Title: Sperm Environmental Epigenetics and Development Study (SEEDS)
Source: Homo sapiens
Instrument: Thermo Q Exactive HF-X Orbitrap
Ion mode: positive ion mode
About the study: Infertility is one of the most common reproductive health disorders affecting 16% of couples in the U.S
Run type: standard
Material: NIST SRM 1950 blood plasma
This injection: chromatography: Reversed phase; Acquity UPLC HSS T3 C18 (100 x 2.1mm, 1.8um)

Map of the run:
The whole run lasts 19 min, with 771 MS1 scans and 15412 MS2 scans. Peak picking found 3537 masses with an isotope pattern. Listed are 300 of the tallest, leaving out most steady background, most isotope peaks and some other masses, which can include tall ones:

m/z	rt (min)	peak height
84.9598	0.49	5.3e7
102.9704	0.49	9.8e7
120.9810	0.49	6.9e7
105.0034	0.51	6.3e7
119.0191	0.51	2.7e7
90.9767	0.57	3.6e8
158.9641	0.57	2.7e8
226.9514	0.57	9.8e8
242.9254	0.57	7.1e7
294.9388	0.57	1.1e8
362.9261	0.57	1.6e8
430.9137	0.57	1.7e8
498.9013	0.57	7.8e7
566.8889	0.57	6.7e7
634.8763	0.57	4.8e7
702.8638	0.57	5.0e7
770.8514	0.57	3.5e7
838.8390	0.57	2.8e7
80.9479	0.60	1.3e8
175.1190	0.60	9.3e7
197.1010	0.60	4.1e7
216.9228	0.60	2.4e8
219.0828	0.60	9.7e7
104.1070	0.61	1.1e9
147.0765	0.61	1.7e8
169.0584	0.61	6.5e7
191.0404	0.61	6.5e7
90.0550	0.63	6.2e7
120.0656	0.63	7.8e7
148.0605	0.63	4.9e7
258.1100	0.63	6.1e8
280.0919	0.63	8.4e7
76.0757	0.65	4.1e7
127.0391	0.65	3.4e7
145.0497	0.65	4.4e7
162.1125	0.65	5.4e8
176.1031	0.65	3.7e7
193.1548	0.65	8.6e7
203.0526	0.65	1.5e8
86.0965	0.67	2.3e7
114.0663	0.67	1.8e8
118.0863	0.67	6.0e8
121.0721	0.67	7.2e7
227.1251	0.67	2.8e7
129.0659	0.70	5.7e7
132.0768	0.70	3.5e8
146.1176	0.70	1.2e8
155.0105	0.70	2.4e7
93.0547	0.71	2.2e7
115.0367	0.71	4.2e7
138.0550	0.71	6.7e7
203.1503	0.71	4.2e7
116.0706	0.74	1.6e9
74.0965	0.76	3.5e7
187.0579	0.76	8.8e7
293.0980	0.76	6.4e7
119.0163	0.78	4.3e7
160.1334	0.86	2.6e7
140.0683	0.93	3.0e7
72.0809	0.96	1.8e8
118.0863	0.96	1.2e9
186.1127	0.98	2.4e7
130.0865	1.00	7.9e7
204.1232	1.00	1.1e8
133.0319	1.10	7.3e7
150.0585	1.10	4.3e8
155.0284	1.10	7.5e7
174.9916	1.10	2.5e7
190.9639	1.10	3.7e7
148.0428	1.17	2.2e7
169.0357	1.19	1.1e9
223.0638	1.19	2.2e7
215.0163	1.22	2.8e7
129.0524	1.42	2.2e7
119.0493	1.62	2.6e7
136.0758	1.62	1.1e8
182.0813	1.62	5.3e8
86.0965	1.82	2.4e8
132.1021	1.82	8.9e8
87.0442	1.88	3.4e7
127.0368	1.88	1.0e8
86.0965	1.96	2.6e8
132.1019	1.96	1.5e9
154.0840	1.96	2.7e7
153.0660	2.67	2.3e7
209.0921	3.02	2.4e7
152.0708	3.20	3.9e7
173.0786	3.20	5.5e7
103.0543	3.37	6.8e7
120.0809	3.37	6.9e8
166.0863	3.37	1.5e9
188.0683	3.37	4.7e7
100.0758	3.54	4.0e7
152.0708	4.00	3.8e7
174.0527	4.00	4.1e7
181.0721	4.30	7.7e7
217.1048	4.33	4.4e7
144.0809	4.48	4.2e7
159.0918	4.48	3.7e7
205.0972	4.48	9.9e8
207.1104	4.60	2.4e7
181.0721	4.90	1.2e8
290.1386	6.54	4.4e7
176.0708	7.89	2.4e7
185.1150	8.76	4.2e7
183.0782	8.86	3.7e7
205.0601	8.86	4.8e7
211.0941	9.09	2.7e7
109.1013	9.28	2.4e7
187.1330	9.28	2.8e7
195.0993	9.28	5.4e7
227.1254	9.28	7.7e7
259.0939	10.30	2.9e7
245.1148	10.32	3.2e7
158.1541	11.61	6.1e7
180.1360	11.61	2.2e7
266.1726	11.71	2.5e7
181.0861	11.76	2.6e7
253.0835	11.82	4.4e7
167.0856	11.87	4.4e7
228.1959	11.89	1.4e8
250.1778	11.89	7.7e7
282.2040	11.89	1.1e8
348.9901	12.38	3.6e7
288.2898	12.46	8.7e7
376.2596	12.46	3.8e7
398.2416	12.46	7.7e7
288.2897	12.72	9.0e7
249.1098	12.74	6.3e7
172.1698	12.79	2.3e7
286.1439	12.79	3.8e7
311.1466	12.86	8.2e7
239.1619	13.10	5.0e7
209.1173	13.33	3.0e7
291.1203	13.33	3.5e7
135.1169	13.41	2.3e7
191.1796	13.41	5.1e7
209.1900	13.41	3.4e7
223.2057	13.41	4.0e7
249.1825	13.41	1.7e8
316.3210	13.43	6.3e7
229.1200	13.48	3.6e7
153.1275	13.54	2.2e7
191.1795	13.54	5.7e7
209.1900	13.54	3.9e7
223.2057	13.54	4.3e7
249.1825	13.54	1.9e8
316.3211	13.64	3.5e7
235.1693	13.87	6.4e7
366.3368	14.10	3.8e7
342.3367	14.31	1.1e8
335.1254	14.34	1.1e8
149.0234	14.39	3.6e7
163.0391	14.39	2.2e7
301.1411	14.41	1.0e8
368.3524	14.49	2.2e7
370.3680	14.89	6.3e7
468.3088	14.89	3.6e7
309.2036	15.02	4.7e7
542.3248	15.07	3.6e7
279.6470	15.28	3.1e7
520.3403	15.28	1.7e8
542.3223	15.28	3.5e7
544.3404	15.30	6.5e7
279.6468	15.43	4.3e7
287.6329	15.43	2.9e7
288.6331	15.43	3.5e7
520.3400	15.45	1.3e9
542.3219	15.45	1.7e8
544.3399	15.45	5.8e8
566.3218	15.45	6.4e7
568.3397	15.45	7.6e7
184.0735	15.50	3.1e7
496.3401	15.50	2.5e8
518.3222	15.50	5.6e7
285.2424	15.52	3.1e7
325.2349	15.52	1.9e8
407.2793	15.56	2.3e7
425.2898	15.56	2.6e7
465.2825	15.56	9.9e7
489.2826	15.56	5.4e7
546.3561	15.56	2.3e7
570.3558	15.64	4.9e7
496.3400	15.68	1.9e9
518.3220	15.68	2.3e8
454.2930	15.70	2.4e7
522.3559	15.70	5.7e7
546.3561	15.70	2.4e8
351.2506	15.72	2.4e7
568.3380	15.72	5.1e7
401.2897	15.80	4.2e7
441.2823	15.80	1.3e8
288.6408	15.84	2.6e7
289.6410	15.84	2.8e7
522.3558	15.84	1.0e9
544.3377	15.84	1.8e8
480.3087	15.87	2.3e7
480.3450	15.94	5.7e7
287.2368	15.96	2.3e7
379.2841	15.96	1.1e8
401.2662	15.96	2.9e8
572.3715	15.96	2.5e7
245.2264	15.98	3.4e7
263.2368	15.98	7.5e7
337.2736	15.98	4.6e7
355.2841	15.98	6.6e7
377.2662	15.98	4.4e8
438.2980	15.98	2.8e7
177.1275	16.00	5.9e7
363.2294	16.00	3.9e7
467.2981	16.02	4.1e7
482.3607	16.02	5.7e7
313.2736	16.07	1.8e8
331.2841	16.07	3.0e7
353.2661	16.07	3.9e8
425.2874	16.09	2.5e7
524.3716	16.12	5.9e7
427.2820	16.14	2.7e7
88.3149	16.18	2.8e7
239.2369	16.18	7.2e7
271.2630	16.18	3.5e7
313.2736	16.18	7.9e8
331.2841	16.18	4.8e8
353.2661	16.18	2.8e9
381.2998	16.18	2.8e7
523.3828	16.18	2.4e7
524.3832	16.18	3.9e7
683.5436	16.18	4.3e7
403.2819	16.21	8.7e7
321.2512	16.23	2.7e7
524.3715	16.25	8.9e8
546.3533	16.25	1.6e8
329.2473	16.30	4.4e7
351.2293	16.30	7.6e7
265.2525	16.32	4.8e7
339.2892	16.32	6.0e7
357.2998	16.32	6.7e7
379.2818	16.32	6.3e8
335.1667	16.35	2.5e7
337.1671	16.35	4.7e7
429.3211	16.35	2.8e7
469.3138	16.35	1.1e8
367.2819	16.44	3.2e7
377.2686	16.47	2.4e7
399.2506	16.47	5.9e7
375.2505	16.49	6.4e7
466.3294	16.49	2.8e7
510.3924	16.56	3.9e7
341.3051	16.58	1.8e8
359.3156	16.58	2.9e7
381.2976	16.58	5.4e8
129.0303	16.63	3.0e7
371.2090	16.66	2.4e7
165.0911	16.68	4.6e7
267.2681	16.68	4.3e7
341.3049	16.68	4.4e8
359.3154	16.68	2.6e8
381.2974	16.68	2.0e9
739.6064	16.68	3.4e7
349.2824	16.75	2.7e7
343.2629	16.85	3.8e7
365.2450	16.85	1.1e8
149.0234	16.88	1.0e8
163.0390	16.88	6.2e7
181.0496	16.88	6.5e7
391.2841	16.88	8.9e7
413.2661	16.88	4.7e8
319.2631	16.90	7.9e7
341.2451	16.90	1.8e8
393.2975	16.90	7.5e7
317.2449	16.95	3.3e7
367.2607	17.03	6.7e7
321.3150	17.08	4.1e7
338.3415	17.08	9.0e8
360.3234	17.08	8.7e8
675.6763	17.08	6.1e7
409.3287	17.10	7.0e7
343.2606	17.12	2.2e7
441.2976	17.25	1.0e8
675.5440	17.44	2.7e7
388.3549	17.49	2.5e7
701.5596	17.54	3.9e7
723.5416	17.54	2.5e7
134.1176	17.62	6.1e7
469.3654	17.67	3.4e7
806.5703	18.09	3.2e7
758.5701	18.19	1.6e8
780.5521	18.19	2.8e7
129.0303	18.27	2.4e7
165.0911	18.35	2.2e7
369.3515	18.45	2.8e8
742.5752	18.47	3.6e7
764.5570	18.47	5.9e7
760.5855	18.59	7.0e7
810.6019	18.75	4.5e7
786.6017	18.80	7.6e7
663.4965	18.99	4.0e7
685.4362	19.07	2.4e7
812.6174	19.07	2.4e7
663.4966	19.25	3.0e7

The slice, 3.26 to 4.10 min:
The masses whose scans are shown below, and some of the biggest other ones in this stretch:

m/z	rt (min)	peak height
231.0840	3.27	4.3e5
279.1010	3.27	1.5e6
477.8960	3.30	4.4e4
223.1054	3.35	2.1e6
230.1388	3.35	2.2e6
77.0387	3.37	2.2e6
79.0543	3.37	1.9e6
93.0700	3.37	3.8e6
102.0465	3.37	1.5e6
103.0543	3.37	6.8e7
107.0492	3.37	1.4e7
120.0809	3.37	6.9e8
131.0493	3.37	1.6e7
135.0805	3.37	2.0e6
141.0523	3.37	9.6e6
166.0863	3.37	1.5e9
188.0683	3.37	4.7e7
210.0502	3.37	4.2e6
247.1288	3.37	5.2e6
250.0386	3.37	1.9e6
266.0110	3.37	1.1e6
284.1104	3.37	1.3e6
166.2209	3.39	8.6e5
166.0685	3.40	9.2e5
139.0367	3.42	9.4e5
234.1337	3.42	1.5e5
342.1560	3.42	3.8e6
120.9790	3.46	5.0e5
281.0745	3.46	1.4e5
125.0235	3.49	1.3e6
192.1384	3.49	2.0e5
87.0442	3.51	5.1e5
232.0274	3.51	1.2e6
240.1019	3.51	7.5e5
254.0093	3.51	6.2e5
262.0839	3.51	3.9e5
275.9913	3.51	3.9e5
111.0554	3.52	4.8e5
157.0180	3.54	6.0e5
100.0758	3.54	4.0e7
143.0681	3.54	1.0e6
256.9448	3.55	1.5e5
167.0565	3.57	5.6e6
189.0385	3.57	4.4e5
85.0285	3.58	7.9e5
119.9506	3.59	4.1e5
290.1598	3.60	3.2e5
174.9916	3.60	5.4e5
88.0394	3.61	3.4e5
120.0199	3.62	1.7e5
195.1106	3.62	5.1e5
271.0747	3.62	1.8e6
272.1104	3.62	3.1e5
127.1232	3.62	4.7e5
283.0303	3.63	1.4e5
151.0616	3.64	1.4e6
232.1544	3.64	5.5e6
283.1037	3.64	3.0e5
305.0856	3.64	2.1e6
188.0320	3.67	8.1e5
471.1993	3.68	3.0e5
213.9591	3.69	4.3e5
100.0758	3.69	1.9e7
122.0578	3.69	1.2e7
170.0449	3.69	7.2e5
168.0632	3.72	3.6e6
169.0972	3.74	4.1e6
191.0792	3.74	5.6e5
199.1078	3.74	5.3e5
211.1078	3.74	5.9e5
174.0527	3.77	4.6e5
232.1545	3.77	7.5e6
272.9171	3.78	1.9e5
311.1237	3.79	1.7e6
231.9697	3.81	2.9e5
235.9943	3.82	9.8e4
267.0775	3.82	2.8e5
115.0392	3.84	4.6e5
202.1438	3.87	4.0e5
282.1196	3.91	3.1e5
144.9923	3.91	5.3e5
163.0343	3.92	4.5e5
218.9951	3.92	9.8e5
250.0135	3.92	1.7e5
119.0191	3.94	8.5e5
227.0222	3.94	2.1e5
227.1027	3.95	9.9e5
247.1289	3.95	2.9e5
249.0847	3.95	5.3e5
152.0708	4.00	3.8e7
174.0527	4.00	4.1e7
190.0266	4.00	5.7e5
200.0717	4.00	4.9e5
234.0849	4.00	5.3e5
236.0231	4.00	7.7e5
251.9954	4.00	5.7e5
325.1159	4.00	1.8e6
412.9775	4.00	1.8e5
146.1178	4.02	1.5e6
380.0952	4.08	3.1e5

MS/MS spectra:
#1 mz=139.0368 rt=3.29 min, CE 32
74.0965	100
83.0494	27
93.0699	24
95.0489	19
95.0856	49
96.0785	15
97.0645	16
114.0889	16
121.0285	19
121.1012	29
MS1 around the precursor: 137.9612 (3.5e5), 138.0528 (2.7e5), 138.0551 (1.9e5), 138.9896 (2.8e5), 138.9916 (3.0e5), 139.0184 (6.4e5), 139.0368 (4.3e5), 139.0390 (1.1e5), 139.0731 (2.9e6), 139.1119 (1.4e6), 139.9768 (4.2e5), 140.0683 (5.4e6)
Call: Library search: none. Formula: undetermined. Small ions: 95.0489 C6H7O+, 83.0494 C5H7O+. The spectrum may be mixed.

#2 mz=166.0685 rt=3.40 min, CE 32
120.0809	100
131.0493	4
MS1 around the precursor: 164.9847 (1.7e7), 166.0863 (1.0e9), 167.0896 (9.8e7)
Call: Ion formula C9H12NS+; adduct and structure open.
Assigned peaks:
120.0809 C8H10N+ (loss of CH2S)

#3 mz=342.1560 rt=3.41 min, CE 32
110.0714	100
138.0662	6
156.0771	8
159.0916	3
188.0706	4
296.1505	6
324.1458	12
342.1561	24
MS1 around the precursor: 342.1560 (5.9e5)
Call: [M+H]+, C17H19N5O3, NC(Cc1c[nH]cn1)C(=O)NC(Cc1c[nH]c2ccccc12)C(=O)O, His Trp from METLIN [level 2].
Assigned peaks:
110.0714 C5H8N3+ histidine immonium
138.0662 C6H8N3O+
156.0771 C6H10N3O2+
159.0916 C10H11N2+ tryptophan immonium
188.0706 C11H10NO2+
296.1505 C16H18N5O+ (loss of CH2O2)
324.1458 C17H18N5O2+ (loss of H2O)
342.1561 C17H20N5O3+ (precursor)

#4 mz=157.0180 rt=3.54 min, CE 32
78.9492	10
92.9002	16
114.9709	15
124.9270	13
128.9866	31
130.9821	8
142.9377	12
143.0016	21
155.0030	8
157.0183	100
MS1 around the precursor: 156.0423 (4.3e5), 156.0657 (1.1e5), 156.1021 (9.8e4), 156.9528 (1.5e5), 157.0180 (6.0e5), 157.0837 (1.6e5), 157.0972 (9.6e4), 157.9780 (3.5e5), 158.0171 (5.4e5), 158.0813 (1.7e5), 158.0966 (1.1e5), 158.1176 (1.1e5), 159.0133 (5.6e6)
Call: Reads as inorganic or metal-containing ion. The spectrum may be mixed.

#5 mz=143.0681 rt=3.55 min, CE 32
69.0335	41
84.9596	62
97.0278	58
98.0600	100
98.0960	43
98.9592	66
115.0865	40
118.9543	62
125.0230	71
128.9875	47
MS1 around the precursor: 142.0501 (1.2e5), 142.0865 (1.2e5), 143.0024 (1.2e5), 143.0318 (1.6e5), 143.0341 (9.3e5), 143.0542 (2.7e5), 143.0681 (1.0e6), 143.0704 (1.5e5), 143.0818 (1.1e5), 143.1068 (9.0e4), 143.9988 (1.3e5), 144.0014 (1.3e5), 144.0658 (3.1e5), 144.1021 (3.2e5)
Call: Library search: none. Formula: undetermined. Small ions: 98.0600 C5H8NO+, 69.0335 C4H5O+. The spectrum may be mixed.

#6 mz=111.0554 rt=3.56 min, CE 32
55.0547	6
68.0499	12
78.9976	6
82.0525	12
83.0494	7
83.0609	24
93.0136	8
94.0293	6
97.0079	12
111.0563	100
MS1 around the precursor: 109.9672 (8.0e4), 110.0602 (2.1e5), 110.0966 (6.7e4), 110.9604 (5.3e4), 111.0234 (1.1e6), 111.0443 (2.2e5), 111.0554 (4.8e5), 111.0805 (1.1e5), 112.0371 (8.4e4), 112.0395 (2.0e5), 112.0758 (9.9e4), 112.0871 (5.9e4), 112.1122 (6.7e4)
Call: Likely formula C5H6N2O ([M+H]+, ion C5H7N2O+). The spectrum may be mixed.
Assigned peaks:
55.0547 C4H7+ (loss of CN2O)
68.0499 C4H6N+ (loss of HNCO)
83.0609 C4H7N2+ (loss of CO)
94.0293 C5H4NO+ (loss of NH3)
111.0563 C5H7N2O+ (precursor)
Ranked candidates for C5H6N2O [M+H]+:
Imidazole-4-acetaldehyde, O=CCc1c[nH]cn1 (25%)
other (75%)

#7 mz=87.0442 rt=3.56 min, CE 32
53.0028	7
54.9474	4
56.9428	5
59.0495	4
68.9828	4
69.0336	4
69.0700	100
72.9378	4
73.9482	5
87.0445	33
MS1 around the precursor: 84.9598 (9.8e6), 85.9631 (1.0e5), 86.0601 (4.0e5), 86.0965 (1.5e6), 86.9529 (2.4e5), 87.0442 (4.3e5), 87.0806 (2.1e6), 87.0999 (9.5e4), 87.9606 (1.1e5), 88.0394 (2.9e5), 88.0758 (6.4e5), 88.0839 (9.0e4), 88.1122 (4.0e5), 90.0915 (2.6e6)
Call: Ion formula probably C4H7O2+. The call may need more than this one scan. Some main peaks are unassigned, so the spectrum may be mixed. The spectrum may be mixed.

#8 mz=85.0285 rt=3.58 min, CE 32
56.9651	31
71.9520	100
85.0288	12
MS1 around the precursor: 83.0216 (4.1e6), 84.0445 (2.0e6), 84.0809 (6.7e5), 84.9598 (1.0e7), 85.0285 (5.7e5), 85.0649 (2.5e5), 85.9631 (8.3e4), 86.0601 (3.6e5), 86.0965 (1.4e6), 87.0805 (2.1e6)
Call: Ion formula probably C4H5O2+. This ion alone may not settle the call. The spectrum may be mixed.

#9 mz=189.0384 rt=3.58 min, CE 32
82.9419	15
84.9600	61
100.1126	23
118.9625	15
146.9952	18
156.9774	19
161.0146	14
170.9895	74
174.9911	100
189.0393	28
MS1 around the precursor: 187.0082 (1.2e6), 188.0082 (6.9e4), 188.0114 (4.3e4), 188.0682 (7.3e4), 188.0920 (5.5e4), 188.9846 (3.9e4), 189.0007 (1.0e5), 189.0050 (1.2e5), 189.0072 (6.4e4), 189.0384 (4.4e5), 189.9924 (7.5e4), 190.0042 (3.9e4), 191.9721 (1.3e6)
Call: Ion formula C6H6N4NaO2+; adduct and structure open. This ion alone may not settle the call. The spectrum may be mixed.

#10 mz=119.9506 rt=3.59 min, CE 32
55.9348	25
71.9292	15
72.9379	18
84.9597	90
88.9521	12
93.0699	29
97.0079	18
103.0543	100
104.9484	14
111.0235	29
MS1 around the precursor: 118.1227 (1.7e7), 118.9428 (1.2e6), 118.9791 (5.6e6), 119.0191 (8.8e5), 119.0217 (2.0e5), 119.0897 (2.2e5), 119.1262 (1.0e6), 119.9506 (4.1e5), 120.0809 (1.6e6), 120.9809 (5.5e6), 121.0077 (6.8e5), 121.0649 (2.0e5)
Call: Reads as inorganic or metal-containing ion. The spectrum may be mixed.

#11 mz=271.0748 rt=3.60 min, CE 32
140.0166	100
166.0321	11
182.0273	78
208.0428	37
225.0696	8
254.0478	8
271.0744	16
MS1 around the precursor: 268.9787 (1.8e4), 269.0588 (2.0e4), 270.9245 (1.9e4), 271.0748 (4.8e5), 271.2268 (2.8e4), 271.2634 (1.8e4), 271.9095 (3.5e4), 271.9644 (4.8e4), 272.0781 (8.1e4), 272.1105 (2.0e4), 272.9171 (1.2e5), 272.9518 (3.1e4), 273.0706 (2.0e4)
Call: Likely 3-(Cystein-S-yl)paracetamol, CC(=O)Nc1ccc(O)c(SCC(N)C(=O)O)c1 (C11H14N2O4S, [M+H]+). Likely class: Carboxylic acids and derivatives.
Assigned peaks:
140.0166 C6H6NOS+
166.0321 C8H8NOS+
182.0273 C8H8NO2S+ (loss of C3H7NO2)
208.0428 C10H10NO2S+ (loss of CH5NO2)
225.0696 C10H13N2O2S+ (loss of CH2O2)
254.0478 C11H12NO4S+ (loss of NH3)
271.0744 C11H15N2O4S+ (precursor)
Ranked candidates for C11H14N2O4S [M+H]+:
3-(Cystein-S-yl)paracetamol, CC(=O)Nc1ccc(O)c(SCC(N)C(=O)O)c1 (74%)
CC(=O)Nc1ccc(O)cc1SCC(N)C(=O)O (4%)
other (22%)

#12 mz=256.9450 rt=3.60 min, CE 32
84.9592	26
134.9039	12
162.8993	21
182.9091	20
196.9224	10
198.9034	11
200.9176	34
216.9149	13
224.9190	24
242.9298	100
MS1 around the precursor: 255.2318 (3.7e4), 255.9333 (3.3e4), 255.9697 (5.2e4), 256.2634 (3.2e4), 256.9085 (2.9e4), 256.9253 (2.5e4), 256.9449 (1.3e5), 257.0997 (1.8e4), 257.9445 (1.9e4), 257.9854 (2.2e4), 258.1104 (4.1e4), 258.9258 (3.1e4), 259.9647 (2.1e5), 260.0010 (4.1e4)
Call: Reads as inorganic or metal-containing ion.

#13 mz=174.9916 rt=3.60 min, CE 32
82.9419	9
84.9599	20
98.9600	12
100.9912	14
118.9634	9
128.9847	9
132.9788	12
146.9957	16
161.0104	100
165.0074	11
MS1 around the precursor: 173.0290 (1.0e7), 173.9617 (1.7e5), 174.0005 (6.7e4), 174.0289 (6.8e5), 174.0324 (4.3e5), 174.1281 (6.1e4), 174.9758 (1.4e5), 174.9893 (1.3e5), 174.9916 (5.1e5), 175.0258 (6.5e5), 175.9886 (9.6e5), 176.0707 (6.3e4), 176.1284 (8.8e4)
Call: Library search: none. Formula: undetermined. The spectrum may be mixed.

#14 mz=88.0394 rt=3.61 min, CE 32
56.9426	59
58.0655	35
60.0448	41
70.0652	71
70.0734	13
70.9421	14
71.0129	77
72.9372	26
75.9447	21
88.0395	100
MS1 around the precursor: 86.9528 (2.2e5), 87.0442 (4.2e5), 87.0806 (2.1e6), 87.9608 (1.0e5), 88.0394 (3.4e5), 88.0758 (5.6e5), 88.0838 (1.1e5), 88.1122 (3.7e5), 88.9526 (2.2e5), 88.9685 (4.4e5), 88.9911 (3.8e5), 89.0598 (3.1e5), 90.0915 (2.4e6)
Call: Likely formula C3H5NO2 ([M+H]+, ion C3H6NO2+). The spectrum may be mixed.

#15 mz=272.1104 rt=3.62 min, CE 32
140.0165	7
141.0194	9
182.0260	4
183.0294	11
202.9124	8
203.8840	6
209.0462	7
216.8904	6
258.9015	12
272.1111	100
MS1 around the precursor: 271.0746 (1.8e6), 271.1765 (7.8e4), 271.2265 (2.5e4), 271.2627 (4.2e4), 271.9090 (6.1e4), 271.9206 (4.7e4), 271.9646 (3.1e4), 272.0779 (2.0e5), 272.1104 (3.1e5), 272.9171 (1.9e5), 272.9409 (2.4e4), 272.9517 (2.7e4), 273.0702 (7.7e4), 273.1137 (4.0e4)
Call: Ion formula probably C10H19NNaO6+. This ion alone may not settle the call. The spectrum may be mixed.

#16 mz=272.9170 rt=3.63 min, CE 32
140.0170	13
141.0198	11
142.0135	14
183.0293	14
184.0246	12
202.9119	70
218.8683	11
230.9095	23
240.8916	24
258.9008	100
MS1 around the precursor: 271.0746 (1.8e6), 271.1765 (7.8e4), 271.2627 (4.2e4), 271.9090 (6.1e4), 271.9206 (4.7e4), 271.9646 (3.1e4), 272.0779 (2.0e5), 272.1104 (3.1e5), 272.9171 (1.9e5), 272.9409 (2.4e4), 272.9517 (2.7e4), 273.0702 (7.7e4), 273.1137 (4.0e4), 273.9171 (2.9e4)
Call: Reads as inorganic or metal-containing ion.

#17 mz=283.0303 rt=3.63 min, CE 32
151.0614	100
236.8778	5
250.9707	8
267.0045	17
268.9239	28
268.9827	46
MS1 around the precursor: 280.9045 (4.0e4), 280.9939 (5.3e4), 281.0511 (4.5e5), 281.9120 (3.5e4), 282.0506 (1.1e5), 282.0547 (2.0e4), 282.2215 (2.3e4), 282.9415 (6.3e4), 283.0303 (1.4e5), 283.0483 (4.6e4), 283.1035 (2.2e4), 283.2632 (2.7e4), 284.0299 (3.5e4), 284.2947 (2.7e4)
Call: Reads as inorganic or metal-containing ion. A better scan would help confirm this. The spectrum may be mixed.

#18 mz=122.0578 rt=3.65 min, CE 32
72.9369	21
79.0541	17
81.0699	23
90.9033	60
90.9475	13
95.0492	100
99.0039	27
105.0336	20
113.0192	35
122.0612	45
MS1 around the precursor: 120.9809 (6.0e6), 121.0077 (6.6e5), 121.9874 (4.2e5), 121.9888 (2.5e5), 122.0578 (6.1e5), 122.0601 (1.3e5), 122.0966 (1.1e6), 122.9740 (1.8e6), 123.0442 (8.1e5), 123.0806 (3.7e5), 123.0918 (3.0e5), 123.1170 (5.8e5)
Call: Ion formula probably C7H8NO+. The spectrum may be mixed.

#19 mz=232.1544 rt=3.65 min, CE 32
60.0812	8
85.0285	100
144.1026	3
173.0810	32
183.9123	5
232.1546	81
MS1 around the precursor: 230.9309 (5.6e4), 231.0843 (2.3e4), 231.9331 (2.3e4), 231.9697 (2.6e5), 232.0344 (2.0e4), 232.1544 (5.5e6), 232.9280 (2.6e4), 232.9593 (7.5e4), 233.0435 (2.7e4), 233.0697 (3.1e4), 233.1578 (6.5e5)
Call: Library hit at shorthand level: CAR 4:0 | C11H22NO4 | [M]+.
Assigned peaks:
60.0812 C3H10N+
85.0285 C4H5O2+
144.1026 C7H14NO2+ (loss of C4H8O2)
173.0810 C8H13O4+ (loss of C3H9N)
232.1546 C11H22NO4+ (precursor)

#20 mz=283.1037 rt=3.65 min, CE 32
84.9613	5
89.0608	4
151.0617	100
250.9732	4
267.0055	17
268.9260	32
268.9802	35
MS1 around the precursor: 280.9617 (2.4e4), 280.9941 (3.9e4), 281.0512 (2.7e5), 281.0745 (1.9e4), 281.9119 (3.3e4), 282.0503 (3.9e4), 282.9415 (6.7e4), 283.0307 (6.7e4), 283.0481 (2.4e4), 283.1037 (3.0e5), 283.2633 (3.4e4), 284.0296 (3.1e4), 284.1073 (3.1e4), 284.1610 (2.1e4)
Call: Likely formula C11H14N4O5 ([M+H]+, ion C11H15N4O5+). This ion alone may not settle the call.
Assigned peaks:
151.0617 C6H7N4O+

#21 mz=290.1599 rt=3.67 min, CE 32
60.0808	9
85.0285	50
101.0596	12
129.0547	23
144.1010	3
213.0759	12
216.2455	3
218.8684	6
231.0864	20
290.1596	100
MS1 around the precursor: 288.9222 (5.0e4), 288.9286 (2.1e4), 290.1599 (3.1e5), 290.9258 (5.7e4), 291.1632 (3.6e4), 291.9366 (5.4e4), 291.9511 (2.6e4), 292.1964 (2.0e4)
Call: A weak lead: CAR 6:1;O2, C13H23NO6, [M+H]+.
Assigned peaks:
60.0808 C3H10N+
85.0285 C4H5O2+
101.0596 C5H9O2+
129.0547 C6H9O3+
213.0759 C10H13O5+
231.0864 C10H15O6+ (loss of C3H9N)
290.1596 C13H24NO6+ (precursor)

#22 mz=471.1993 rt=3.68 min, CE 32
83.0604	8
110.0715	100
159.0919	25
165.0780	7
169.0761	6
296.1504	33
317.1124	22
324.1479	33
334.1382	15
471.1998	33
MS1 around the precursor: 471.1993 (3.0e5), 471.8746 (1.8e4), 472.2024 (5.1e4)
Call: Likely NC(Cc1cnc[nH]1)C(=O)NC(Cc1c[nH]c2ccccc12)C(=O)NC(CCC(=O)O)C(=O)O or a close isomer (C22H26N6O6, [M+H]+).
Assigned peaks:
83.0604 C4H7N2+
110.0715 C5H8N3+
159.0919 C10H11N2+
165.0780 C7H9N4O+
169.0761 C11H9N2+
324.1479 C19H20N2O3+•
334.1382 C14H18N6O4+•
471.1998 C22H27N6O6+ (precursor)

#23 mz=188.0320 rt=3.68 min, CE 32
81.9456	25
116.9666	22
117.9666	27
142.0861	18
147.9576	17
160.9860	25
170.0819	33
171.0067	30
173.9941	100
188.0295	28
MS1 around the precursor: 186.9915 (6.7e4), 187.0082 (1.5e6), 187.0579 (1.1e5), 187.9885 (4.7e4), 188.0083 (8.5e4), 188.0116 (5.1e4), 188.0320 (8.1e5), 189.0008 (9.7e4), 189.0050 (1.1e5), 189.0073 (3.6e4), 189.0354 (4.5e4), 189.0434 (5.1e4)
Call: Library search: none. Formula: undetermined. Neutral losses: NH3 to 171.0067.

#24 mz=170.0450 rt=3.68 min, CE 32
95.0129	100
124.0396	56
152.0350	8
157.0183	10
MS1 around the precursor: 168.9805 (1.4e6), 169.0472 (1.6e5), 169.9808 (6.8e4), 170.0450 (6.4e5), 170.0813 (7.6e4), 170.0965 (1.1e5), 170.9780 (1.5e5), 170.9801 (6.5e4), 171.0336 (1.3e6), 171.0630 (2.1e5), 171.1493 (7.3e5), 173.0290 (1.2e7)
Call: Best structure, with high confidence: N-(2-furoyl)glycine, O=C(O)CNC(=O)c1ccco1 (C7H7NO4, [M+H]+).
Assigned peaks:
95.0129 C5H3O2+ (loss of C2H5NO2)
124.0396 C6H6NO2+ (loss of CH2O2)
152.0350 C7H6NO3+ (loss of H2O)
Ranked candidates for C7H7NO4 [M+H]+:
N-(2-furoyl)glycine, O=C(O)CNC(=O)c1ccco1 (95%)
other (5%)

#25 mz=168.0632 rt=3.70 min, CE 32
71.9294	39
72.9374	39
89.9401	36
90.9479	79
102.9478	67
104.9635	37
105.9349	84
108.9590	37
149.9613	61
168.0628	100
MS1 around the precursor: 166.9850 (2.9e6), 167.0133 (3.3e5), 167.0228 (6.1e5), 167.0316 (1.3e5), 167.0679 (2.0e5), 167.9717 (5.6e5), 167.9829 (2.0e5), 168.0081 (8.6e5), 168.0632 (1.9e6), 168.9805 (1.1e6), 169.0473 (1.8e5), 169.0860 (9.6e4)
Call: Reads as inorganic or metal-containing ion.

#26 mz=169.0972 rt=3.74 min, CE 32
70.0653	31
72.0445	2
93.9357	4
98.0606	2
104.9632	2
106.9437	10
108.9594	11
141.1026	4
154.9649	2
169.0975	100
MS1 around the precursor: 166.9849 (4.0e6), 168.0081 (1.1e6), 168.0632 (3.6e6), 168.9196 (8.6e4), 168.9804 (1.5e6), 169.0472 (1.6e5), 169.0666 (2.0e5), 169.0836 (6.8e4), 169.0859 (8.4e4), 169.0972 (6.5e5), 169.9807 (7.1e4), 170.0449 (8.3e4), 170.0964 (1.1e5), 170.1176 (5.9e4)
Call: Tentatively Cyclo(-Ala-Pro), CC1N=C(O)C2CCCN2C1=O (C8H12N2O2, [M+H]+). The spectrum may be mixed.
Assigned peaks:
70.0653 C4H8N+ (loss of C4H5NO2)
72.0445 C3H6NO+ (loss of C5H7NO)
98.0606 C5H8NO+ (loss of C3H5NO)
141.1026 C7H13N2O+ (loss of CO)
169.0975 C8H13N2O2+ (precursor)
Ranked candidates for C8H12N2O2 [M+H]+:
Cyclo(-Ala-Pro), CC1N=C(O)C2CCCN2C1=O (56%)
other (44%)

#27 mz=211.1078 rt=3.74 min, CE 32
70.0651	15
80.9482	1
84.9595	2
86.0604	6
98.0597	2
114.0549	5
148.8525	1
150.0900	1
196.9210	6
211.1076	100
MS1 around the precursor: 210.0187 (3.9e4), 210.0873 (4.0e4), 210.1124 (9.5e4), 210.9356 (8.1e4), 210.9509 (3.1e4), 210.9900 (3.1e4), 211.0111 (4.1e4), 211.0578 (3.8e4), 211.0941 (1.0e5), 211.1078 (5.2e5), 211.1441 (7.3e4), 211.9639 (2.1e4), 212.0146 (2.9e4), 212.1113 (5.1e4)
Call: Tentatively Cyclic-Pro-hyp, O=C1C2CC(O)CN2C(=O)C2CCCN12 or a related isomer (C10H14N2O3, [M+H]+).
Assigned peaks:
70.0651 C4H8N+
86.0604 C4H8NO+
98.0597 C5H8NO+
114.0549 C5H8NO2+ (loss of C5H7NO)
211.1076 C10H15N2O3+ (precursor)

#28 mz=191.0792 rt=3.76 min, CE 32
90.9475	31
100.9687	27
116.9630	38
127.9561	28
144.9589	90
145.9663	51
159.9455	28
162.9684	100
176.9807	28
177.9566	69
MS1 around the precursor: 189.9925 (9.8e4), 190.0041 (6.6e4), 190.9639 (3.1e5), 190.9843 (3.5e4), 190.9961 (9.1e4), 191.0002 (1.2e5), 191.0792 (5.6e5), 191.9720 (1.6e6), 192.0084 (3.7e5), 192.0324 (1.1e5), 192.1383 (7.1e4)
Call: Appears at about the same time as scan 26, and together they fit one molecule, C8H12N2O2, as [M+H]+ there and [M+Na]+ here. So this ion is probably C8H12N2NaO2+.

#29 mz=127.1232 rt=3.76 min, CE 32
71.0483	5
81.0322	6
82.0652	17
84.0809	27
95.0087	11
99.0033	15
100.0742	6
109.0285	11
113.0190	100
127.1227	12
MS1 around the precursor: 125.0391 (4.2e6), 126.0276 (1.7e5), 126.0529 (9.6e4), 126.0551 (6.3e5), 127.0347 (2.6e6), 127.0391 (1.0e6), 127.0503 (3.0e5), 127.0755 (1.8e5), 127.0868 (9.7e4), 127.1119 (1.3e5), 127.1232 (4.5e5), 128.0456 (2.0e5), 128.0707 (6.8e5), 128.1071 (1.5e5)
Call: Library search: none. Formula: undetermined. Small ions: 84.0809 C5H10N+, 82.0652 C5H8N+. The spectrum may be mixed.

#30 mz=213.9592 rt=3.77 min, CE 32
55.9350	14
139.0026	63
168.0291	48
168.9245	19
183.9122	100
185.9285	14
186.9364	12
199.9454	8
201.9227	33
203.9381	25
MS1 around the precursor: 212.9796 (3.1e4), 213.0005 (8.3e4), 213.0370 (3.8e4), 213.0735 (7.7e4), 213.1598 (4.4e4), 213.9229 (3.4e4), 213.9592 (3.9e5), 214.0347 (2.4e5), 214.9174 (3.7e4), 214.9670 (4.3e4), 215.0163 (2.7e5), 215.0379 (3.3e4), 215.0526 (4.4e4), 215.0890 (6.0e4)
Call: Reads as inorganic or metal-containing ion.

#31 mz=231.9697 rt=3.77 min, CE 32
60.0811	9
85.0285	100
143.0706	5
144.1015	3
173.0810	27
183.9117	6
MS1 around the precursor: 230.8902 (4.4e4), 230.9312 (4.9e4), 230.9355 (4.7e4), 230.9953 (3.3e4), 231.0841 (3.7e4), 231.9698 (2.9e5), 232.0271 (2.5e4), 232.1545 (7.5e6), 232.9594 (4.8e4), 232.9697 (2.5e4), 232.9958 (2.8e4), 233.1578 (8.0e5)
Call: Reads as inorganic or metal-containing ion. A better scan would help confirm this. The spectrum may be mixed.

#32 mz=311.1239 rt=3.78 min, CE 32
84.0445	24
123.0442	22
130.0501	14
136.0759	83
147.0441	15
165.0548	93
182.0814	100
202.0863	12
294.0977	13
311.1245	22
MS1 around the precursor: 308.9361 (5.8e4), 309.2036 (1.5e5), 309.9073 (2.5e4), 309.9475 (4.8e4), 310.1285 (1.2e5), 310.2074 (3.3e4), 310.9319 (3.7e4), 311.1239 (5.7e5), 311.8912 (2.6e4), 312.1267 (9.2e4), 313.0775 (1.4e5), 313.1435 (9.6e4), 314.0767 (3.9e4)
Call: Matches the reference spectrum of Glutamyltyrosine. Formula C14H18N2O6, ion [M+H]+, structure NC(CCC(=O)NC(Cc1ccc(O)cc1)C(=O)O)C(=O)O.
Assigned peaks:
84.0445 C4H6NO+
123.0442 C7H7O2+
130.0501 C5H8NO3+
136.0759 C8H10NO+ tyrosine immonium
147.0441 C9H7O2+
165.0548 C9H9O3+
182.0814 C9H12NO3+
202.0863 C12H12NO2+
294.0977 C14H16NO6+ (loss of NH3)
311.1245 C14H19N2O6+ (precursor)

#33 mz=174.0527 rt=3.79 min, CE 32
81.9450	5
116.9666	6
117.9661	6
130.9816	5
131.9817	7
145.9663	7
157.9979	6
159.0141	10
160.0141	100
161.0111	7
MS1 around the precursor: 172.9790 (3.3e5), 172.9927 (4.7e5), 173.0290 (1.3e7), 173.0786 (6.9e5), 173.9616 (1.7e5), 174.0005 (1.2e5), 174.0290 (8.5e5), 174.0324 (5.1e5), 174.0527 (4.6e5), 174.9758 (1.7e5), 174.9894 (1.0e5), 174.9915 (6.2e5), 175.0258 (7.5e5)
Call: Ion formula probably C8H9NNaO2+. This ion alone may not settle the call. Some main peaks are unassigned, so the spectrum may be mixed. The spectrum may be mixed.

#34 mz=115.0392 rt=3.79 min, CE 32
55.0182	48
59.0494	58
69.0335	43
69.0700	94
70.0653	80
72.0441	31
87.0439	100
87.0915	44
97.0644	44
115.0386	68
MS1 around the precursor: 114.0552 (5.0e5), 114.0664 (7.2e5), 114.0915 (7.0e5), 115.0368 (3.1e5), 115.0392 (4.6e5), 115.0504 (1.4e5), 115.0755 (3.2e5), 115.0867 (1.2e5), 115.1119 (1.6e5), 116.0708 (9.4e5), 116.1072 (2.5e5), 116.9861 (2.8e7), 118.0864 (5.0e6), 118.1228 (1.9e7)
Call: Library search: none. Formula: undetermined. Neutral losses: CO to 87.0439, CH2O2 to 69.0335, C2H4O2 to 55.0182. Small ions: 87.0439 C4H7O2+, 69.0335 C4H5O+, 59.0494 C3H7O+, 55.0182 C3H3O+. The spectrum may be mixed.

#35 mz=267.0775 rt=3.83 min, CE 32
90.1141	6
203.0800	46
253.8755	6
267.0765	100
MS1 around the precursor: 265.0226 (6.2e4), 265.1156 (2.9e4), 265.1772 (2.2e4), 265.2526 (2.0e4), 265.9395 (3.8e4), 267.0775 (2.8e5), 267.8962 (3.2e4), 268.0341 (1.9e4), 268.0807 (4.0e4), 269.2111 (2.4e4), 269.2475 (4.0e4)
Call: Likely formula C10H16N2O3S ([M+Na]+, ion C10H16N2NaO3S+). Likely class: Carboxylic acids and derivatives. This ion alone may not settle the call.
Assigned peaks:
203.0800 C9H12N2NaO2+ (loss of CH4OS)
267.0765 C10H16N2NaO3S+ (precursor)

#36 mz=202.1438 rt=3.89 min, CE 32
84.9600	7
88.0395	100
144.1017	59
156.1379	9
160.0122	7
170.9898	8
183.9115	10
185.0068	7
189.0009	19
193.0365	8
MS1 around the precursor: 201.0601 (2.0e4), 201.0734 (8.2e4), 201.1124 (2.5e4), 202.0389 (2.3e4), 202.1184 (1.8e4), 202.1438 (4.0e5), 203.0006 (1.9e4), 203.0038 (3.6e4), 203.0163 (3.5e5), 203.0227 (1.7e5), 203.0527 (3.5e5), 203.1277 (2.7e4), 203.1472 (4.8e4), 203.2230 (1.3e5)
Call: Ion formula C10H20NO3+; adduct and structure open.
Assigned peaks:
88.0395 C3H6NO2+
144.1017 C7H14NO2+ (loss of C3H6O)
156.1379 C9H18NO+ (loss of CH2O2)

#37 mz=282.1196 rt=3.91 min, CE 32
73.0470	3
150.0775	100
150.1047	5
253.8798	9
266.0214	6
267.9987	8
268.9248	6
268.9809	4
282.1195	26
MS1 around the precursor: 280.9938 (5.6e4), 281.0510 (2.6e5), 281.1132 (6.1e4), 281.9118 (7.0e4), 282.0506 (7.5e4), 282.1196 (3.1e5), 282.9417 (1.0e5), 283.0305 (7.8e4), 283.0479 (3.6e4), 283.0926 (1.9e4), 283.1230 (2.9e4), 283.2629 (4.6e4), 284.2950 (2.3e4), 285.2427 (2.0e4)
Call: Ion formula C11H16N5O4+; adduct and structure open.
Assigned peaks:
150.0775 C6H8N5+
282.1195 C11H16N5O4+ (precursor)

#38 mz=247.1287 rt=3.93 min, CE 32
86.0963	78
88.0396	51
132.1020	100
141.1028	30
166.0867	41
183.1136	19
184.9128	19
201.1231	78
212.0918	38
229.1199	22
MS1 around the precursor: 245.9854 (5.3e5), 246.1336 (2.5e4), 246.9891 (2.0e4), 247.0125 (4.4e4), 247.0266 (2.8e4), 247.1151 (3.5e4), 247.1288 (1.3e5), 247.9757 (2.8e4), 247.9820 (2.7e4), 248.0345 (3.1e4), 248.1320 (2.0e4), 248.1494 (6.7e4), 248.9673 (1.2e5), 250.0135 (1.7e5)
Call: [M+H]+ of C10H18N2O5. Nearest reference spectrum aspartylleucine, CC(C)CC(NC(=O)C(N)CC(=O)O)C(=O)O; the fit is partial, so an isomer is as likely.
Assigned peaks:
86.0963 C5H12N+
88.0396 C3H6NO2+
132.1020 C6H14NO2+
141.1028 C7H13N2O+
166.0867 C9H12NO2+
183.1136 C9H15N2O2+ (loss of CH2O2 + H2O)
201.1231 C9H17N2O3+ (loss of CH2O2)
212.0918 C10H14NO4+ (loss of H2O + NH3)

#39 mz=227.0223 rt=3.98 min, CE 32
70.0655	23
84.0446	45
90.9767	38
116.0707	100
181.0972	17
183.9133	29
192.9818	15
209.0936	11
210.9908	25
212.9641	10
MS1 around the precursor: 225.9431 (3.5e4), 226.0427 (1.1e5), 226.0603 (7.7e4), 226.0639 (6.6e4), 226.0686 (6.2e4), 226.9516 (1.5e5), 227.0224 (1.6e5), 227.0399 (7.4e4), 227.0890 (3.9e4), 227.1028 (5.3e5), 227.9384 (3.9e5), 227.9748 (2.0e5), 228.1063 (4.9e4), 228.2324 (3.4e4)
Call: Reads as inorganic or metal-containing ion. A better scan would help confirm this. The spectrum may be mixed.

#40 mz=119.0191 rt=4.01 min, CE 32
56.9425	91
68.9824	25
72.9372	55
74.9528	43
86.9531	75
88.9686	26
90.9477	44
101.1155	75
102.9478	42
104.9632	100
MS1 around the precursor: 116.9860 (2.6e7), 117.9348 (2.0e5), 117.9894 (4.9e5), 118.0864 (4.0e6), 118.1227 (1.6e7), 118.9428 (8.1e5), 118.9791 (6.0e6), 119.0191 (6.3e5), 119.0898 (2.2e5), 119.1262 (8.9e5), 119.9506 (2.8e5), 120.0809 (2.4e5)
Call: Reads as inorganic or metal-containing ion. The spectrum may be mixed.

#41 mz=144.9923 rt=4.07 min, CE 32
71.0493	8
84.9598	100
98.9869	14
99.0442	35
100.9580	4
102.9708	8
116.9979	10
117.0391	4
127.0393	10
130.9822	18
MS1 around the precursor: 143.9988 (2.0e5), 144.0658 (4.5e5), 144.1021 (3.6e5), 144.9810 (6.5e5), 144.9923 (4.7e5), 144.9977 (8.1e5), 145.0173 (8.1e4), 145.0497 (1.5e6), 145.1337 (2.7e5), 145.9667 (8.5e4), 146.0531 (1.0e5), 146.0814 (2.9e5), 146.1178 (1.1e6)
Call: Reads as inorganic or metal-containing ion. The spectrum may be mixed.

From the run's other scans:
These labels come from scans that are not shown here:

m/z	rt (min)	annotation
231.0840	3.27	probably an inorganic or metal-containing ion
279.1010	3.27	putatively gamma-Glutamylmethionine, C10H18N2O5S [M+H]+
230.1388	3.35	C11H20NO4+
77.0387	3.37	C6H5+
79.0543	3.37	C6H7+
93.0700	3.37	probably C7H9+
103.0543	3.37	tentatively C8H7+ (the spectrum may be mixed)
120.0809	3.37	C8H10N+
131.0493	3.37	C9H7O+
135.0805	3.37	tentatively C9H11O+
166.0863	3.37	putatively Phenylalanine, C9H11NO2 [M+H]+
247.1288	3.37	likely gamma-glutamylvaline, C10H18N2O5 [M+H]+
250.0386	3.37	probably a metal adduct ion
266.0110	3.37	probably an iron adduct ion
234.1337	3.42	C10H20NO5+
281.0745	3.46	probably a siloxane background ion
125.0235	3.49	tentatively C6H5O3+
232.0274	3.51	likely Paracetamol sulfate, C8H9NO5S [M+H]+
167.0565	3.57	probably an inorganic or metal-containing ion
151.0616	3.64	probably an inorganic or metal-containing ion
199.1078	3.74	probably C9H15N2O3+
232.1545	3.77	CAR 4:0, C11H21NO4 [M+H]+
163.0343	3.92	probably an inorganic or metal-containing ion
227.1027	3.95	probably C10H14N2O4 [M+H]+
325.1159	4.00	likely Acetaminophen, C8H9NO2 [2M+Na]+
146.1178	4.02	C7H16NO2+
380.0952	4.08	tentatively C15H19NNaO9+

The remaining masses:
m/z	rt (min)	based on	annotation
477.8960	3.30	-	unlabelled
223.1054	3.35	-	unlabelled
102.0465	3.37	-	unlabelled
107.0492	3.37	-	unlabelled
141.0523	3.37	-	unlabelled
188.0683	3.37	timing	probably [M+Na]+ of the molecule that gives 166.0863 (putatively Phenylalanine)
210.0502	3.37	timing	probably [M+2Na-H]+ of the molecule that gives 166.0863 (putatively Phenylalanine)
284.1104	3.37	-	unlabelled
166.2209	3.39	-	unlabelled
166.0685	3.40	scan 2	C9H12NS+
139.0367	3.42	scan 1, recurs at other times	unlabelled (perhaps background, or a peak's tail)
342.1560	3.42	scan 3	putatively His Trp from METLIN, C17H19N5O3 [M+H]+
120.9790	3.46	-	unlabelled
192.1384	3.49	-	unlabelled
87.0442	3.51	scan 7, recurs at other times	tentatively C4H7O2+ (the spectrum may be mixed) (perhaps background, or a peak's tail)
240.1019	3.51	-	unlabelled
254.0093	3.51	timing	probably [M+Na]+ of the molecule that gives 232.0274 (likely Paracetamol sulfate)
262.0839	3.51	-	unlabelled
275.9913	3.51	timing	probably [M+2Na-H]+ of the molecule that gives 232.0274 (likely Paracetamol sulfate)
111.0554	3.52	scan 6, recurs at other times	probably C5H6N2O [M+H]+ (the spectrum may be mixed) (perhaps background, or a peak's tail)
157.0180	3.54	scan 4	probably an inorganic or metal-containing ion
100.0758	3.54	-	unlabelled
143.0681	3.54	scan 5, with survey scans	probably an isotope peak of 140.0683
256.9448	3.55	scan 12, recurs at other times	probably an inorganic or metal-containing ion (perhaps background, or a peak's tail)
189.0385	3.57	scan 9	probably C6H6N4NaO2+ (the spectrum may be mixed)
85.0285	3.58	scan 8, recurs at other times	tentatively C4H5O2+ (the spectrum may be mixed) (perhaps background, or a peak's tail)
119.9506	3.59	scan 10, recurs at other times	probably an inorganic or metal-containing ion (perhaps background, or a peak's tail)
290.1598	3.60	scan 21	tentatively CAR 6:1;O2, C13H23NO6 [M+H]+
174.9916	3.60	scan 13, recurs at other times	unlabelled (perhaps background, or a peak's tail)
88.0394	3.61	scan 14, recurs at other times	probably C3H5NO2 [M+H]+ (the spectrum may be mixed) (perhaps background, or a peak's tail)
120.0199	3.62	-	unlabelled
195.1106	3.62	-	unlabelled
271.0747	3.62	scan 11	likely 3-(Cystein-S-yl)paracetamol, C11H14N2O4S [M+H]+
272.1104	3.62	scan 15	tentatively C10H19NNaO6+ (the spectrum may be mixed)
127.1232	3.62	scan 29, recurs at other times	unlabelled (perhaps background, or a peak's tail)
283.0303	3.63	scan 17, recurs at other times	probably an inorganic or metal-containing ion (perhaps background, or a peak's tail)
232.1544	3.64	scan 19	putatively CAR 4:0, C11H22NO4 [M]+
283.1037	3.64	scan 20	probably C11H14N4O5 [M+H]+
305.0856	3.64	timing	probably [M+Na]+ of the molecule that gives 283.1037 (C11H14N4O5)
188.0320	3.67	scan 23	unlabelled
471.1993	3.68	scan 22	likely NC(Cc1cnc[nH]1)C(=O)NC(Cc1c[nH]c2ccccc12)C(=O)NC(CCC(=O)O)C(=O)O or an isomer, C22H26N6O6 [M+H]+
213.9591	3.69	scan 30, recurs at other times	probably an inorganic or metal-containing ion (perhaps background, or a peak's tail)
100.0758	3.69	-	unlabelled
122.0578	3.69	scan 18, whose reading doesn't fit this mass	unlabelled
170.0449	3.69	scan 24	N-(2-furoyl)glycine, C7H7NO4 [M+H]+
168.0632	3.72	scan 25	probably an inorganic or metal-containing ion
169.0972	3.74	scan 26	tentatively Cyclo(-Ala-Pro), C8H12N2O2 [M+H]+ (the spectrum may be mixed)
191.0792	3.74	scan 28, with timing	probably [M+Na]+ of the molecule that gives 169.0972 (tentatively Cyclo(-Ala-Pro))
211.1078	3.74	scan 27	tentatively Cyclic-Pro-hyp or an isomer, C10H14N2O3 [M+H]+
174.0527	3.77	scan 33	tentatively C8H9NNaO2+ (the spectrum may be mixed)
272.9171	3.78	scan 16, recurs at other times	probably an inorganic or metal-containing ion (perhaps background, or a peak's tail)
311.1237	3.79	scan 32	putatively Glutamyltyrosine, C14H18N2O6 [M+H]+
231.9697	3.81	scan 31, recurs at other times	probably an inorganic or metal-containing ion (perhaps background, or a peak's tail)
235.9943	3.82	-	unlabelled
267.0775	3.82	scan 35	probably C10H16N2O3S [M+Na]+
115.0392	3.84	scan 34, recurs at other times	unlabelled (perhaps background, or a peak's tail)
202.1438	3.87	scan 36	C10H20NO3+
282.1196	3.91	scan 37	C11H16N5O4+
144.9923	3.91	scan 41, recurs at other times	probably an inorganic or metal-containing ion (perhaps background, or a peak's tail)
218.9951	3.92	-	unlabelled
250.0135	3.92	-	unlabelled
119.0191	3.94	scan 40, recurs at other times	probably an inorganic or metal-containing ion (perhaps background, or a peak's tail)
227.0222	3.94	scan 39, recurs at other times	probably an inorganic or metal-containing ion (perhaps background, or a peak's tail)
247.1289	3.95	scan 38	tentatively aspartylleucine or an isomer, C10H18N2O5 [M+H]+
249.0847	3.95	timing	probably [M+Na]+ of the molecule that gives 227.1027 (C10H14N2O4)
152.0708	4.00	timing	probably [M+H]+ of the molecule that gives 325.1159 (likely Acetaminophen)
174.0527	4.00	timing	probably [M+Na]+ of the molecule that gives 325.1159 (likely Acetaminophen)
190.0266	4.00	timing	probably [M+K]+ of the molecule that gives 325.1159 (likely Acetaminophen)
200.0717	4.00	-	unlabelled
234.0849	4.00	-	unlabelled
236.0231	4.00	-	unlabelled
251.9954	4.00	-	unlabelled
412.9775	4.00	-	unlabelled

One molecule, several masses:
- At 3.37 min, 3 masses probably come from one molecule, putatively Phenylalanine (C9H11NO2): 166.0863 [M+H]+, 188.0683 [M+Na]+ and 210.0502 [M+2Na-H]+.
- At 3.51 min, 3 masses probably come from one molecule, likely Paracetamol sulfate (C8H9NO5S): 232.0274 [M+H]+, 254.0093 [M+Na]+ and 275.9913 [M+2Na-H]+.
- At 3.64 min, 2 masses probably come from one molecule, C11H14N4O5: 283.1037 [M+H]+ and 305.0856 [M+Na]+.
- At 3.74 min, 2 masses probably come from one molecule, tentatively Cyclo(-Ala-Pro) (C8H12N2O2): 169.0972 [M+H]+ and 191.0792 [M+Na]+.
- At 3.95 min, 2 masses probably come from one molecule, C10H14N2O4: 227.1027 [M+H]+ and 249.0847 [M+Na]+.
- At 4.00 min, 4 masses probably come from one molecule, likely Acetaminophen (C8H9NO2): 325.1159 [2M+Na]+, 152.0708 [M+H]+, 174.0527 [M+Na]+ and 190.0266 [M+K]+.